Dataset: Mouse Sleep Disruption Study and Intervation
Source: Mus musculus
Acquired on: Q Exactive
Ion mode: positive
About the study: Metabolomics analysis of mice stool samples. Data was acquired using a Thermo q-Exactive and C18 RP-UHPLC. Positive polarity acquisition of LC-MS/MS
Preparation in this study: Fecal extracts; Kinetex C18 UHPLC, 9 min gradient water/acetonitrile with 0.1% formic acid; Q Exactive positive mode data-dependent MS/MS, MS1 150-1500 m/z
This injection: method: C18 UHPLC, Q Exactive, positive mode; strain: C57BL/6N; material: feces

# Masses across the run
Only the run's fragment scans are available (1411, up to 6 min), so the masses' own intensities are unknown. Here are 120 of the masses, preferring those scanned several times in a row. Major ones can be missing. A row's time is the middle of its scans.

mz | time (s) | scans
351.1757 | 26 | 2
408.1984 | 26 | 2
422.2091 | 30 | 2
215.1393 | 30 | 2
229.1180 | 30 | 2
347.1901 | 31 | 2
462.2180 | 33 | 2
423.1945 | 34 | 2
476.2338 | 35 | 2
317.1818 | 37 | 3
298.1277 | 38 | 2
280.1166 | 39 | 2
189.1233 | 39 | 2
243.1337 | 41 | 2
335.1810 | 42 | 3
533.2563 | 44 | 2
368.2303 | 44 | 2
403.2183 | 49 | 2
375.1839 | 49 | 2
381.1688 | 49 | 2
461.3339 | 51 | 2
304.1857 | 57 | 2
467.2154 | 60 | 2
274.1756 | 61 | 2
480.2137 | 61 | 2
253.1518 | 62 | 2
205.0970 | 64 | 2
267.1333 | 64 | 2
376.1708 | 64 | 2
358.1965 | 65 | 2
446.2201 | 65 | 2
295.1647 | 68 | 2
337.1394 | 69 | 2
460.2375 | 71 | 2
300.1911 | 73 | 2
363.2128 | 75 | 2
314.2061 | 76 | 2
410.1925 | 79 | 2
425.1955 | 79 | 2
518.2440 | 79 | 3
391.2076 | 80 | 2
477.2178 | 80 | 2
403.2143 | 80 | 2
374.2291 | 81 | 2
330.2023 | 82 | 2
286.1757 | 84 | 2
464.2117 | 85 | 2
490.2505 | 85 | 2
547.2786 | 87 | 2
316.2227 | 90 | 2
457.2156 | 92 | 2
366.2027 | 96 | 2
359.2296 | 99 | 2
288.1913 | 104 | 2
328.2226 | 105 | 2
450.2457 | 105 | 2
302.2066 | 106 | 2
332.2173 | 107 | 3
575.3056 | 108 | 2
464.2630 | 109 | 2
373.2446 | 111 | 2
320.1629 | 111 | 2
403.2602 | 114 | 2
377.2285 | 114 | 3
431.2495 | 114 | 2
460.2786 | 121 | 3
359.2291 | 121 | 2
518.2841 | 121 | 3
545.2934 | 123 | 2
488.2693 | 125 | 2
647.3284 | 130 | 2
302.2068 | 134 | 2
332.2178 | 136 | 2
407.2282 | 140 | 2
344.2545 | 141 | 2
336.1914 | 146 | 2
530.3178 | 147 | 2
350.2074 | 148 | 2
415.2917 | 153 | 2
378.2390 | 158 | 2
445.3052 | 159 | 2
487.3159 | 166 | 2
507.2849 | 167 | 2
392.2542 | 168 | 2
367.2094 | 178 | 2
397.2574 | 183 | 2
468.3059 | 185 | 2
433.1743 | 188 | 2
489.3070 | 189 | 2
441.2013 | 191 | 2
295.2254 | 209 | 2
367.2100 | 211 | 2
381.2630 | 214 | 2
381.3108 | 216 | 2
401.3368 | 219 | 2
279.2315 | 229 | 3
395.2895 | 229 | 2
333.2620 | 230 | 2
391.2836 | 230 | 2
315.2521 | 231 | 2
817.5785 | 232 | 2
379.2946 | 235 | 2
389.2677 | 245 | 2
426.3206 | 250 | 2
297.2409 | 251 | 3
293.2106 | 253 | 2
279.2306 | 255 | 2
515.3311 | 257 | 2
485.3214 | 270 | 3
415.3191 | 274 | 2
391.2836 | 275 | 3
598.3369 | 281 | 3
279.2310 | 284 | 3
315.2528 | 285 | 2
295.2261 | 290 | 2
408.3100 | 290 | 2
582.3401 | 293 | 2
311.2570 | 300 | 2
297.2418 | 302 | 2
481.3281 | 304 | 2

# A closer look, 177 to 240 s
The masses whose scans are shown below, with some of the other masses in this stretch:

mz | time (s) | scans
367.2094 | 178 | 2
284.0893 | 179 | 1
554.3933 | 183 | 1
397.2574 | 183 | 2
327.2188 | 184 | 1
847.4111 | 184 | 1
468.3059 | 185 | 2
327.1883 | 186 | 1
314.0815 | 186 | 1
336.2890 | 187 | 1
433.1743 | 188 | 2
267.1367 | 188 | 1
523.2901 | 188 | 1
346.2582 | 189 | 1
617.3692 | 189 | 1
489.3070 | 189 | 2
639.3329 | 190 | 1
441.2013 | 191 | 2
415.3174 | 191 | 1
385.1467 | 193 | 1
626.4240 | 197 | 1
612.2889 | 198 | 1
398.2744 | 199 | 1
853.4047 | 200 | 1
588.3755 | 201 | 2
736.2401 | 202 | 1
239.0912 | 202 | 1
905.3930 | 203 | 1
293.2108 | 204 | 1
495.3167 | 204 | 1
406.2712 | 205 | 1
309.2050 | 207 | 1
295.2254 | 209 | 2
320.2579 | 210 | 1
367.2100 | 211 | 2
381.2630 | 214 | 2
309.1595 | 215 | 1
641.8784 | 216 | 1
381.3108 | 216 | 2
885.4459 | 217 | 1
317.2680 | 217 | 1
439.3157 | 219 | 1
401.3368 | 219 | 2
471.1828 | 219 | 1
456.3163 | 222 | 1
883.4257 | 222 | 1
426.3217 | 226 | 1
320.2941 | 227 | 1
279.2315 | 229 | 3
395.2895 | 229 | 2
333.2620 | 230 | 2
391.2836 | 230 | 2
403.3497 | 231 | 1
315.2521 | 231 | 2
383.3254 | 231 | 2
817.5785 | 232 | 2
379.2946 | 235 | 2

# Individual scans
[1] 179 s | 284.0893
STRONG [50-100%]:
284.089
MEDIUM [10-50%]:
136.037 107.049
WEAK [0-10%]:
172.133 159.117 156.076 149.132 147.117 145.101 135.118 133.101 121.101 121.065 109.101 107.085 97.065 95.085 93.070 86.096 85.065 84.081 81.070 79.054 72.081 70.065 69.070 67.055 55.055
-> Ion formula probably C14H15NNaO4+. (p = 0.56).
Annotated peaks:
- m/z 55.055 C4H7+
- m/z 67.055 C5H7+
- m/z 69.070 C5H9+
- m/z 70.065 C4H8N+
- m/z 72.081 C4H10N+
- m/z 79.054 C6H7+
- m/z 81.070 C6H9+
- m/z 84.081 C5H10N+
- m/z 85.065 C5H9O+
- m/z 93.070 C7H9+
- m/z 95.085 C7H11+
- m/z 97.065 C6H9O+
- m/z 107.049 C7H7O+
- m/z 107.085 C8H11+
- m/z 109.101 C8H13+
- m/z 121.065 C8H9O+
- m/z 121.101 C9H13+
- m/z 133.101 C10H13+
- m/z 136.037 C5H7NNaO2+
- m/z 145.101 C11H13+
- m/z 147.117 C11H15+
- m/z 159.117 C12H15+
- m/z 284.089 precursor

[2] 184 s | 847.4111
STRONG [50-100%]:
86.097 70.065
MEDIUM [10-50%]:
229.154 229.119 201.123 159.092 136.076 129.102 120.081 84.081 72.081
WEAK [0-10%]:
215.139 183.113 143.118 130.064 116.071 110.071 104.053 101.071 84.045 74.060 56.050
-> Fragments with one fitting formula: 86.097 C5H12N+, 84.081 C5H10N+, 84.045 C4H6NO+, 72.081 C4H10N+, 70.065 C4H8N+, 56.050 C3H6N+. Possible markers: 86.097 (leucine or isoleucine immonium), 70.065 (proline immonium).

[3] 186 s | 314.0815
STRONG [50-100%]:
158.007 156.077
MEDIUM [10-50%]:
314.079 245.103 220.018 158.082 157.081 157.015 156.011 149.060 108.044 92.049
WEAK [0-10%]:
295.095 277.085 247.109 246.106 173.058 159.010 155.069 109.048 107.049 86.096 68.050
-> Fragments with one fitting formula: 92.049 C6H6N+, 86.096 C5H12N+, 68.050 C4H6N+.

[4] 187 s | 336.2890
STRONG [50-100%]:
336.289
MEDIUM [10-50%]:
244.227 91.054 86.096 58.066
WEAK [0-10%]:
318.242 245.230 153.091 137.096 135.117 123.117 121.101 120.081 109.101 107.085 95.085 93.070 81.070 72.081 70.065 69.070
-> Likely formula C21H38NO2 ([M]+, ion C21H38NO2+). A better scan would help confirm this. (p = 0.80).
Candidates for C21H38NO2 [M]+, with the chance of each:
- C[N+](C)(CCCCCCCCCCC(O)CO)Cc1ccccc1 (in silico): 0.16
- none of these: 0.84
Annotated peaks:
- m/z 58.066 C3H8N+
- m/z 69.070 C5H9+
- m/z 70.065 C4H8N+
- m/z 72.081 C4H10N+
- m/z 81.070 C6H9+
- m/z 86.096 C5H12N+
- m/z 91.054 C7H7+
- m/z 93.070 C7H9+
- m/z 95.085 C7H11+
- m/z 107.085 C8H11+
- m/z 109.101 C8H13+
- m/z 121.101 C9H13+
- m/z 123.117 C9H15+
- m/z 135.117 C10H15+
- m/z 137.096 C9H13O+
- m/z 153.091 C9H13O2+
- m/z 244.227 C14H30NO2+
- m/z 336.289 precursor

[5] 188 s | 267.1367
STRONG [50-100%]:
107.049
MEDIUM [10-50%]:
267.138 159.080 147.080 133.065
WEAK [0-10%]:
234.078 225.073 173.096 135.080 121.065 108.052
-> Likely formula C18H18O2 ([M+H]+, ion C18H19O2+). (p = 0.79).
Candidates for C18H18O2 [M+H]+, with the chance of each:
- 4b,5,6,10b,11,12-hexahydrochrysene-2,8-diol, Oc1ccc2c(c1)CCC1c3ccc(O)cc3CCC21: 0.08
- Oc1ccc2c(c1)CCC1(C2)Cc2ccc(O)cc2C1: 0.05
- Oc1ccc2c(c1)CC1(CC2)Cc2ccc(O)cc2C1: 0.04
- none of these: 0.83
Annotated peaks:
- m/z 107.049 C7H7O+
- m/z 121.065 C8H9O+
- m/z 133.065 C9H9O+
- m/z 135.080 C9H11O+
- m/z 147.080 C10H11O+
- m/z 159.080 C11H11O+
- m/z 173.096 C12H13O+
- m/z 267.138 precursor

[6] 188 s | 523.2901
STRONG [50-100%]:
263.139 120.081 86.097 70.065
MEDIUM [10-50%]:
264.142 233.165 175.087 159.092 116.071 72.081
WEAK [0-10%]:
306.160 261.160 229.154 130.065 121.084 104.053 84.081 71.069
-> Fragments with one fitting formula: 130.065 C9H8N+, 116.071 C5H10NO2+, 86.097 C5H12N+, 84.081 C5H10N+, 72.081 C4H10N+, 70.065 C4H8N+. Possible markers: 86.097 (leucine or isoleucine immonium), 70.065 (proline immonium).

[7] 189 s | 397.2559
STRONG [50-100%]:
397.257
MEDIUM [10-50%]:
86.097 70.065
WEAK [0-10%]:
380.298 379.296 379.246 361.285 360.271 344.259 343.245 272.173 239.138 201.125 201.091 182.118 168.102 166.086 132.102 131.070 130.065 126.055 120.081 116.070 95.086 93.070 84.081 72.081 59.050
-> Precursor loses H2O to 379.246. Fragments with one fitting formula: 130.065 C9H8N+, 116.070 C5H10NO2+, 95.086 C7H11+, 93.070 C7H9+, 86.097 C5H12N+, 84.081 C5H10N+, 72.081 C4H10N+, 70.065 C4H8N+, 59.050 C3H7O+. Possible markers: 86.097 (leucine or isoleucine immonium), 70.065 (proline immonium).

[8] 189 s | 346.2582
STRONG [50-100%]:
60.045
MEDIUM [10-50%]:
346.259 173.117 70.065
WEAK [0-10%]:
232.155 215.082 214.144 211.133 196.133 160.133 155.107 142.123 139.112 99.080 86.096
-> Ion formula probably C18H36NO5+. A better scan would help confirm this. (p = 0.73).
Annotated peaks:
- m/z 60.045 C2H6NO+
- m/z 70.065 C4H8N+
- m/z 86.096 C5H12N+
- m/z 99.080 C6H11O+
- m/z 139.112 C9H15O+
- m/z 142.123 C8H16NO+
- m/z 155.107 C9H15O2+
- m/z 160.133 C8H18NO2+
- m/z 173.117 C9H17O3+
- m/z 214.144 C11H20NO3+
- m/z 232.155 C11H22NO4+
- m/z 346.259 precursor

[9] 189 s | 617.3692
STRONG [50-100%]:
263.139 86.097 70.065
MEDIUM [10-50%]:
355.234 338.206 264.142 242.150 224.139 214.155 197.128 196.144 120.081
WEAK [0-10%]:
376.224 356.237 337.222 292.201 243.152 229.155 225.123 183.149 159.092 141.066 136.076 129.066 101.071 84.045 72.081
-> Likely formula C31H48N6O7 ([M+H]+, ion C31H49N6O7+). A better scan would help confirm this. (p = 0.82).
Annotated peaks:
- m/z 70.065 C4H8N+
- m/z 72.081 C4H10N+
- m/z 84.045 C4H6NO+
- m/z 86.097 C5H12N+
- m/z 101.071 C4H9N2O+
- m/z 129.066 C5H9N2O2+
- m/z 136.076 C8H10NO+
- m/z 141.066 C6H9N2O2+
- m/z 159.092 C10H11N2+
- m/z 183.149 C10H19N2O+
- m/z 196.144 C10H18N3O+
- m/z 197.128 C10H17N2O2+
- m/z 214.155 C10H20N3O2+
- m/z 224.139 C11H18N3O2+
- m/z 225.123 C11H17N2O3+
- m/z 229.155 C11H21N2O3+
- m/z 242.150 C11H20N3O3+
- m/z 263.139 C14H19N2O3+
- m/z 292.201 C16H26N3O2+
- m/z 355.234 C17H31N4O4+

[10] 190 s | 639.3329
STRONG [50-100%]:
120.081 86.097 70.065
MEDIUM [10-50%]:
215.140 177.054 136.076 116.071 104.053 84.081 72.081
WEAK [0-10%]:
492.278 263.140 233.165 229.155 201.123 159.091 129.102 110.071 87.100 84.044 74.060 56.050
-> Fragments with one fitting formula: 159.091 C10H11N2+, 116.071 C5H10NO2+, 86.097 C5H12N+, 84.081 C5H10N+, 84.044 C4H6NO+, 74.060 C3H8NO+, 72.081 C4H10N+, 70.065 C4H8N+, 56.050 C3H6N+. Possible markers: 86.097 (leucine or isoleucine immonium), 70.065 (proline immonium).

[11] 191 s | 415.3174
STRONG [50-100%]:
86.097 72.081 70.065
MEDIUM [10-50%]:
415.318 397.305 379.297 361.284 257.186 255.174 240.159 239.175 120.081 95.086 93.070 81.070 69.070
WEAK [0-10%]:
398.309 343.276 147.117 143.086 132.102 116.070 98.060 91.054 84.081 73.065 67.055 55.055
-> Likely formula C22H42N2O5 ([M+H]+, ion C22H43N2O5+). (p = 0.87).
Annotated peaks:
- m/z 55.055 C4H7+
- m/z 67.055 C5H7+
- m/z 69.070 C5H9+
- m/z 70.065 C4H8N+
- m/z 72.081 C4H10N+
- m/z 73.065 C4H9O+
- m/z 81.070 C6H9+
- m/z 84.081 C5H10N+
- m/z 86.097 C5H12N+
- m/z 91.054 C7H7+
- m/z 93.070 C7H9+
- m/z 95.086 C7H11+
- m/z 98.060 C5H8NO+
- m/z 116.070 C5H10NO2+
- m/z 132.102 C6H14NO2+
- m/z 143.086 C11H11+
- m/z 147.117 C11H15+
- m/z 239.175 C13H23N2O2+
- m/z 240.159 C13H22NO3+
- m/z 257.186 C13H25N2O3+
- m/z 343.276 C22H35N2O+
- m/z 361.284 C22H37N2O2+
- m/z 379.297 C22H39N2O3+
- m/z 397.305 C22H41N2O4+
- m/z 415.318 precursor

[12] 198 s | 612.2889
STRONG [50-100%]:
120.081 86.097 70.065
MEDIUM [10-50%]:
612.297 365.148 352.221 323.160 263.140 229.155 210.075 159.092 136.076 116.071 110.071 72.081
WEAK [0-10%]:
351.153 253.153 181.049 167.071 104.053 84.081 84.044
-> Fragments with one fitting formula: 116.071 C5H10NO2+, 86.097 C5H12N+, 84.081 C5H10N+, 84.044 C4H6NO+, 72.081 C4H10N+, 70.065 C4H8N+. Possible markers: 86.097 (leucine or isoleucine immonium), 70.065 (proline immonium).

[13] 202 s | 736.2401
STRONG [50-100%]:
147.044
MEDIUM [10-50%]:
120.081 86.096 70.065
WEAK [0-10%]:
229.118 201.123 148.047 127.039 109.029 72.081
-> Ion formula probably C34H42NO17+. This ion alone may not settle the call. (p = 0.65).
Annotated peaks:
- m/z 109.029 C6H5O2+
- m/z 127.039 C6H7O3+
- m/z 147.044 C9H7O2+

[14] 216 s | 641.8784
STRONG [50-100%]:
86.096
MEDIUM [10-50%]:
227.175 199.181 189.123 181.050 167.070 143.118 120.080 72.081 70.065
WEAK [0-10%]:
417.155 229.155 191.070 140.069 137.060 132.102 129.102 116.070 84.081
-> Fragments with one fitting formula: 116.070 C5H10NO2+, 86.096 C5H12N+, 72.081 C4H10N+, 70.065 C4H8N+. Possible markers: 70.065 (proline immonium).

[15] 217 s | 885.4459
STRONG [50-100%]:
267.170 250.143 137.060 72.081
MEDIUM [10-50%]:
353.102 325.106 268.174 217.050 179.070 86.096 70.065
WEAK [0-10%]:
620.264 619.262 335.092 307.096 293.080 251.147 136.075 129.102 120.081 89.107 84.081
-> Fragments with one fitting formula: 89.107 C4H13N2+, 86.096 C5H12N+, 84.081 C5H10N+, 72.081 C4H10N+, 70.065 C4H8N+. Possible markers: 70.065 (proline immonium).

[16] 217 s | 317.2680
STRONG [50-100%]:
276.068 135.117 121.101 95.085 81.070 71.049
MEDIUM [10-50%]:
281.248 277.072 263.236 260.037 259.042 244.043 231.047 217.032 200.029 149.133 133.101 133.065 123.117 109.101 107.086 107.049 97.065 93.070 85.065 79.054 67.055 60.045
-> Likely formula C18H36O4 ([M+H]+, ion C18H37O4+). (p = 0.89). Likely class: Fatty Acyls.
Annotated peaks:
- m/z 67.055 C5H7+
- m/z 71.049 C4H7O+
- m/z 79.054 C6H7+
- m/z 81.070 C6H9+
- m/z 85.065 C5H9O+
- m/z 93.070 C7H9+
- m/z 95.085 C7H11+
- m/z 97.065 C6H9O+
- m/z 107.049 C7H7O+
- m/z 107.086 C8H11+
- m/z 109.101 C8H13+
- m/z 121.101 C9H13+
- m/z 123.117 C9H15+
- m/z 133.101 C10H13+
- m/z 135.117 C10H15+
- m/z 149.133 C11H17+
- m/z 263.236 C18H31O+
- m/z 281.248 C18H33O2+

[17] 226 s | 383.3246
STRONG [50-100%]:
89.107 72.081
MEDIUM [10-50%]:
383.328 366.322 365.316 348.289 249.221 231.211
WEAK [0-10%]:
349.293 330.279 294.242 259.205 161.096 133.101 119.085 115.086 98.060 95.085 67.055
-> A weak lead: FA 18:2;O2 amide of putrescine, C22H42N2O3, [M+H]+. (p = 0.66).
Annotated peaks:
- m/z 67.055 C5H7+
- m/z 72.081 C4H10N+
- m/z 89.107 C4H13N2+
- m/z 95.085 C7H11+
- m/z 98.060 C5H8NO+
- m/z 115.086 C5H11N2O+
- m/z 119.085 C9H11+
- m/z 133.101 C10H13+
- m/z 161.096 C11H13O+
- m/z 249.221 C17H29O+
- m/z 294.242 C18H32NO2+
- m/z 330.279 C22H36NO+
- m/z 348.289 C22H38NO2+
- m/z 365.316 C22H41N2O2+
- m/z 383.328 precursor

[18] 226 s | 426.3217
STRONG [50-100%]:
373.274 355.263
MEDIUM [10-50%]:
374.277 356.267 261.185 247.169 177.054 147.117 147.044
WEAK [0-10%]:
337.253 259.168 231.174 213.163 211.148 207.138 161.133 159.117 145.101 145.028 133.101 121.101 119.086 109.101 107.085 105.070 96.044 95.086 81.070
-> Likely cholic acid, CC(CCC(=O)O)C1CCC2C3C(O)CC4CC(O)CCC4(C)C3CC(O)C12C or a close isomer (C24H40O5, [M+NH4]+). (p = 0.88).
Candidates for C24H40O5 [M+NH4]+, with the chance of each:
- cholic acid, CC(CCC(=O)O)C1CCC2C3C(O)CC4CC(O)CCC4(C)C3CC(O)C12C: 0.35
- Muricholic acid, CC(CCC(=O)O)C1CCC2C3C(O)C(O)C4CC(O)CCC4(C)C3CCC12C: 0.16
- 1,3,12-Trihydroxycholan-24-oic acid, CC(CCC(=O)O)C1CCC2C3CCC4CC(O)CC(O)C4(C)C3CC(O)C12C: 0.05
- avicholic acid, CC(CCC(=O)O)C1C(O)CC2C3C(O)CC4CC(O)CCC4(C)C3CCC21C: 0.04
- 6a,12a-Dihydroxylithocholic acid, CC(CCC(=O)O)C1CCC2C3CC(O)C4CC(O)CCC4(C)C3CC(O)C12C: 0.04
- none of these: 0.36
Annotated peaks:
- m/z 81.070 C6H9+
- m/z 95.086 C7H11+
- m/z 105.070 C8H9+
- m/z 107.085 C8H11+
- m/z 109.101 C8H13+
- m/z 119.086 C9H11+
- m/z 121.101 C9H13+
- m/z 133.101 C10H13+
- m/z 145.028 C9H5O2+
- m/z 145.101 C11H13+
- m/z 147.044 C9H7O2+
- m/z 147.117 C11H15+
- m/z 159.117 C12H15+
- m/z 161.133 C12H17+
- m/z 177.054 C10H9O3+
- m/z 207.138 C13H19O2+
- m/z 211.148 C16H19+
- m/z 213.163 C16H21+
- m/z 231.174 C16H23O+
- m/z 337.253 C24H33O+
- m/z 355.263 C24H35O2+
- m/z 373.274 C24H37O3+

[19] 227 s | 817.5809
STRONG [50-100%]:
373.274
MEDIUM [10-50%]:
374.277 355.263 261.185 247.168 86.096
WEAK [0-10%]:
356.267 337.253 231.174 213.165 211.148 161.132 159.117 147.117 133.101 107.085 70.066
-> Fragments with one fitting formula: 161.132 C12H17+, 159.117 C12H15+, 147.117 C11H15+, 107.085 C8H11+, 86.096 C5H12N+, 70.066 C4H8N+.

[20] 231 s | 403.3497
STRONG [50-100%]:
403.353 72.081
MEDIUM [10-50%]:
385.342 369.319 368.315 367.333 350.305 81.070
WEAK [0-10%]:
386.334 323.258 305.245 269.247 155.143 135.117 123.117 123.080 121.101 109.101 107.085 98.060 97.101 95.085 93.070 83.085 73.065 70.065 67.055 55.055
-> Likely formula C22H46N2O4 ([M+H]+, ion C22H47N2O4+). (p = 0.81). Likely class: Fatty Acyls.
Annotated peaks:
- m/z 55.055 C4H7+
- m/z 67.055 C5H7+
- m/z 70.065 C4H8N+
- m/z 72.081 C4H10N+
- m/z 73.065 C4H9O+
- m/z 81.070 C6H9+
- m/z 83.085 C6H11+
- m/z 93.070 C7H9+
- m/z 95.085 C7H11+
- m/z 97.101 C7H13+
- m/z 98.060 C5H8NO+
- m/z 107.085 C8H11+
- m/z 109.101 C8H13+
- m/z 121.101 C9H13+
- m/z 123.080 C8H11O+
- m/z 123.117 C9H15+
- m/z 135.117 C10H15+
- m/z 155.143 C10H19O+
- m/z 269.247 C17H33O2+
- m/z 305.245 C15H33N2O4+
- m/z 350.305 C22H40NO2+
- m/z 367.333 C22H43N2O2+
- m/z 368.315 C22H42NO3+
- m/z 385.342 C22H45N2O3+
- m/z 403.353 precursor

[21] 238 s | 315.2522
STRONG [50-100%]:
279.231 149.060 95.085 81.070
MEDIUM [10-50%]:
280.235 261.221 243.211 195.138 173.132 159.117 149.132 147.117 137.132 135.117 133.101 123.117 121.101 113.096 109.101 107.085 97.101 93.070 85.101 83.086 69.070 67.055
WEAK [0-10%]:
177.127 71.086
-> A weak lead: FA 18:1;O2, C18H34O4, [M+H]+. (p = 0.52).
Annotated peaks:
- m/z 67.055 C5H7+
- m/z 69.070 C5H9+
- m/z 71.086 C5H11+
- m/z 81.070 C6H9+
- m/z 83.086 C6H11+
- m/z 85.101 C6H13+
- m/z 93.070 C7H9+
- m/z 95.085 C7H11+
- m/z 97.101 C7H13+
- m/z 107.085 C8H11+
- m/z 109.101 C8H13+
- m/z 113.096 C7H13O+
- m/z 121.101 C9H13+
- m/z 123.117 C9H15+
- m/z 133.101 C10H13+
- m/z 135.117 C10H15+
- m/z 137.132 C10H17+
- m/z 147.117 C11H15+
- m/z 149.132 C11H17+
- m/z 159.117 C12H15+
- m/z 173.132 C13H17+
- m/z 243.211 C18H27+
- m/z 261.221 C18H29O+
- m/z 279.231 C18H31O2+

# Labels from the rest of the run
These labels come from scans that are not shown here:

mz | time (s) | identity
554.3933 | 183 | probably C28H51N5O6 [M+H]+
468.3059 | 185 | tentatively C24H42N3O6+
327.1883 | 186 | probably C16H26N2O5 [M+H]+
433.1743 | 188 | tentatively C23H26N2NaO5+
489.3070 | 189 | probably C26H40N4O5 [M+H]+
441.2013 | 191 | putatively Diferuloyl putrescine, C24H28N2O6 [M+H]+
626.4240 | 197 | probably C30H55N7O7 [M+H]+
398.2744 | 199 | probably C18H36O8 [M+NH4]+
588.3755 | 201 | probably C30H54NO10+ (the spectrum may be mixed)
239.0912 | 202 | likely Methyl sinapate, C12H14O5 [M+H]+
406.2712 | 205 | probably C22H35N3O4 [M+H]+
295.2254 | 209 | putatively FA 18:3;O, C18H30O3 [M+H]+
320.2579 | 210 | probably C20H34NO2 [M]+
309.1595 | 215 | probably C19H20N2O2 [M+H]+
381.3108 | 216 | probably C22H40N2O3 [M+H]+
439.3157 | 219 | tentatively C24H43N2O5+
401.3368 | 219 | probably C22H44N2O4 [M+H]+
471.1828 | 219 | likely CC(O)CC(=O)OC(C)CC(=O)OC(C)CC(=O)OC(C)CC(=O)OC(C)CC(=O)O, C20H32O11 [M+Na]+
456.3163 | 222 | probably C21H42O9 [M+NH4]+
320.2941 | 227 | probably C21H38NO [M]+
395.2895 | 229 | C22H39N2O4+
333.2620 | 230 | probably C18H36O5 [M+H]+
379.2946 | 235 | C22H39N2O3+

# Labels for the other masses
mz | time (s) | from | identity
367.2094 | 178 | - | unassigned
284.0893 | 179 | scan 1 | tentatively C14H15NNaO4+
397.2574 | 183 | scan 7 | unassigned
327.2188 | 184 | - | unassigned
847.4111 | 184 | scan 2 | unassigned
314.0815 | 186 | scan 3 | unassigned
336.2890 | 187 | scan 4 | probably C21H38NO2 [M]+
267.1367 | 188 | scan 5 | probably C18H18O2 [M+H]+
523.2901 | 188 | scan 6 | unassigned
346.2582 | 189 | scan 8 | tentatively C18H36NO5+
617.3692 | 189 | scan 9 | probably C31H48N6O7 [M+H]+
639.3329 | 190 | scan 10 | unassigned
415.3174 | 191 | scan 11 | probably C22H42N2O5 [M+H]+
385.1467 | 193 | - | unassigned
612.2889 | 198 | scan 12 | unassigned
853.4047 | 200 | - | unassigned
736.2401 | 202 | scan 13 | tentatively C34H42NO17+
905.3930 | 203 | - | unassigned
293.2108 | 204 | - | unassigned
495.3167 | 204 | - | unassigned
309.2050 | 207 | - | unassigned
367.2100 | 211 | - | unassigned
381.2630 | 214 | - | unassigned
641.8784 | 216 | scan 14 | unassigned
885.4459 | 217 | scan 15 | unassigned
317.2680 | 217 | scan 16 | probably C18H36O4 [M+H]+
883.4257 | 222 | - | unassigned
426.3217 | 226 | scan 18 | likely cholic acid or an isomer, C24H40O5 [M+NH4]+
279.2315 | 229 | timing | probably [M+H-2H2O]+ of the molecule that gives 315.2521 (tentatively FA 18:1;O2)
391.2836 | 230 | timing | probably [M+H-H2O]+ of the molecule that gives 426.3217 (likely cholic acid or an isomer)
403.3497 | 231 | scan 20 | probably C22H46N2O4 [M+H]+
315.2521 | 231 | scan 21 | tentatively FA 18:1;O2, C18H34O4 [M+H]+
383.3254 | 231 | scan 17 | tentatively FA 18:2;O2 amide of putrescine, C22H42N2O3 [M+H]+
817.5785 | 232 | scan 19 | unassigned

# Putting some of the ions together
- At 226 s, 2 masses probably come from one molecule, likely cholic acid or an isomer (C24H40O5): 426.3217 [M+NH4]+ and 391.2836 [M+H-H2O]+.
- At 231 s, 2 masses probably come from one molecule, tentatively FA 18:1;O2 (C18H34O4): 315.2521 [M+H]+ and 279.2315 [M+H-2H2O]+.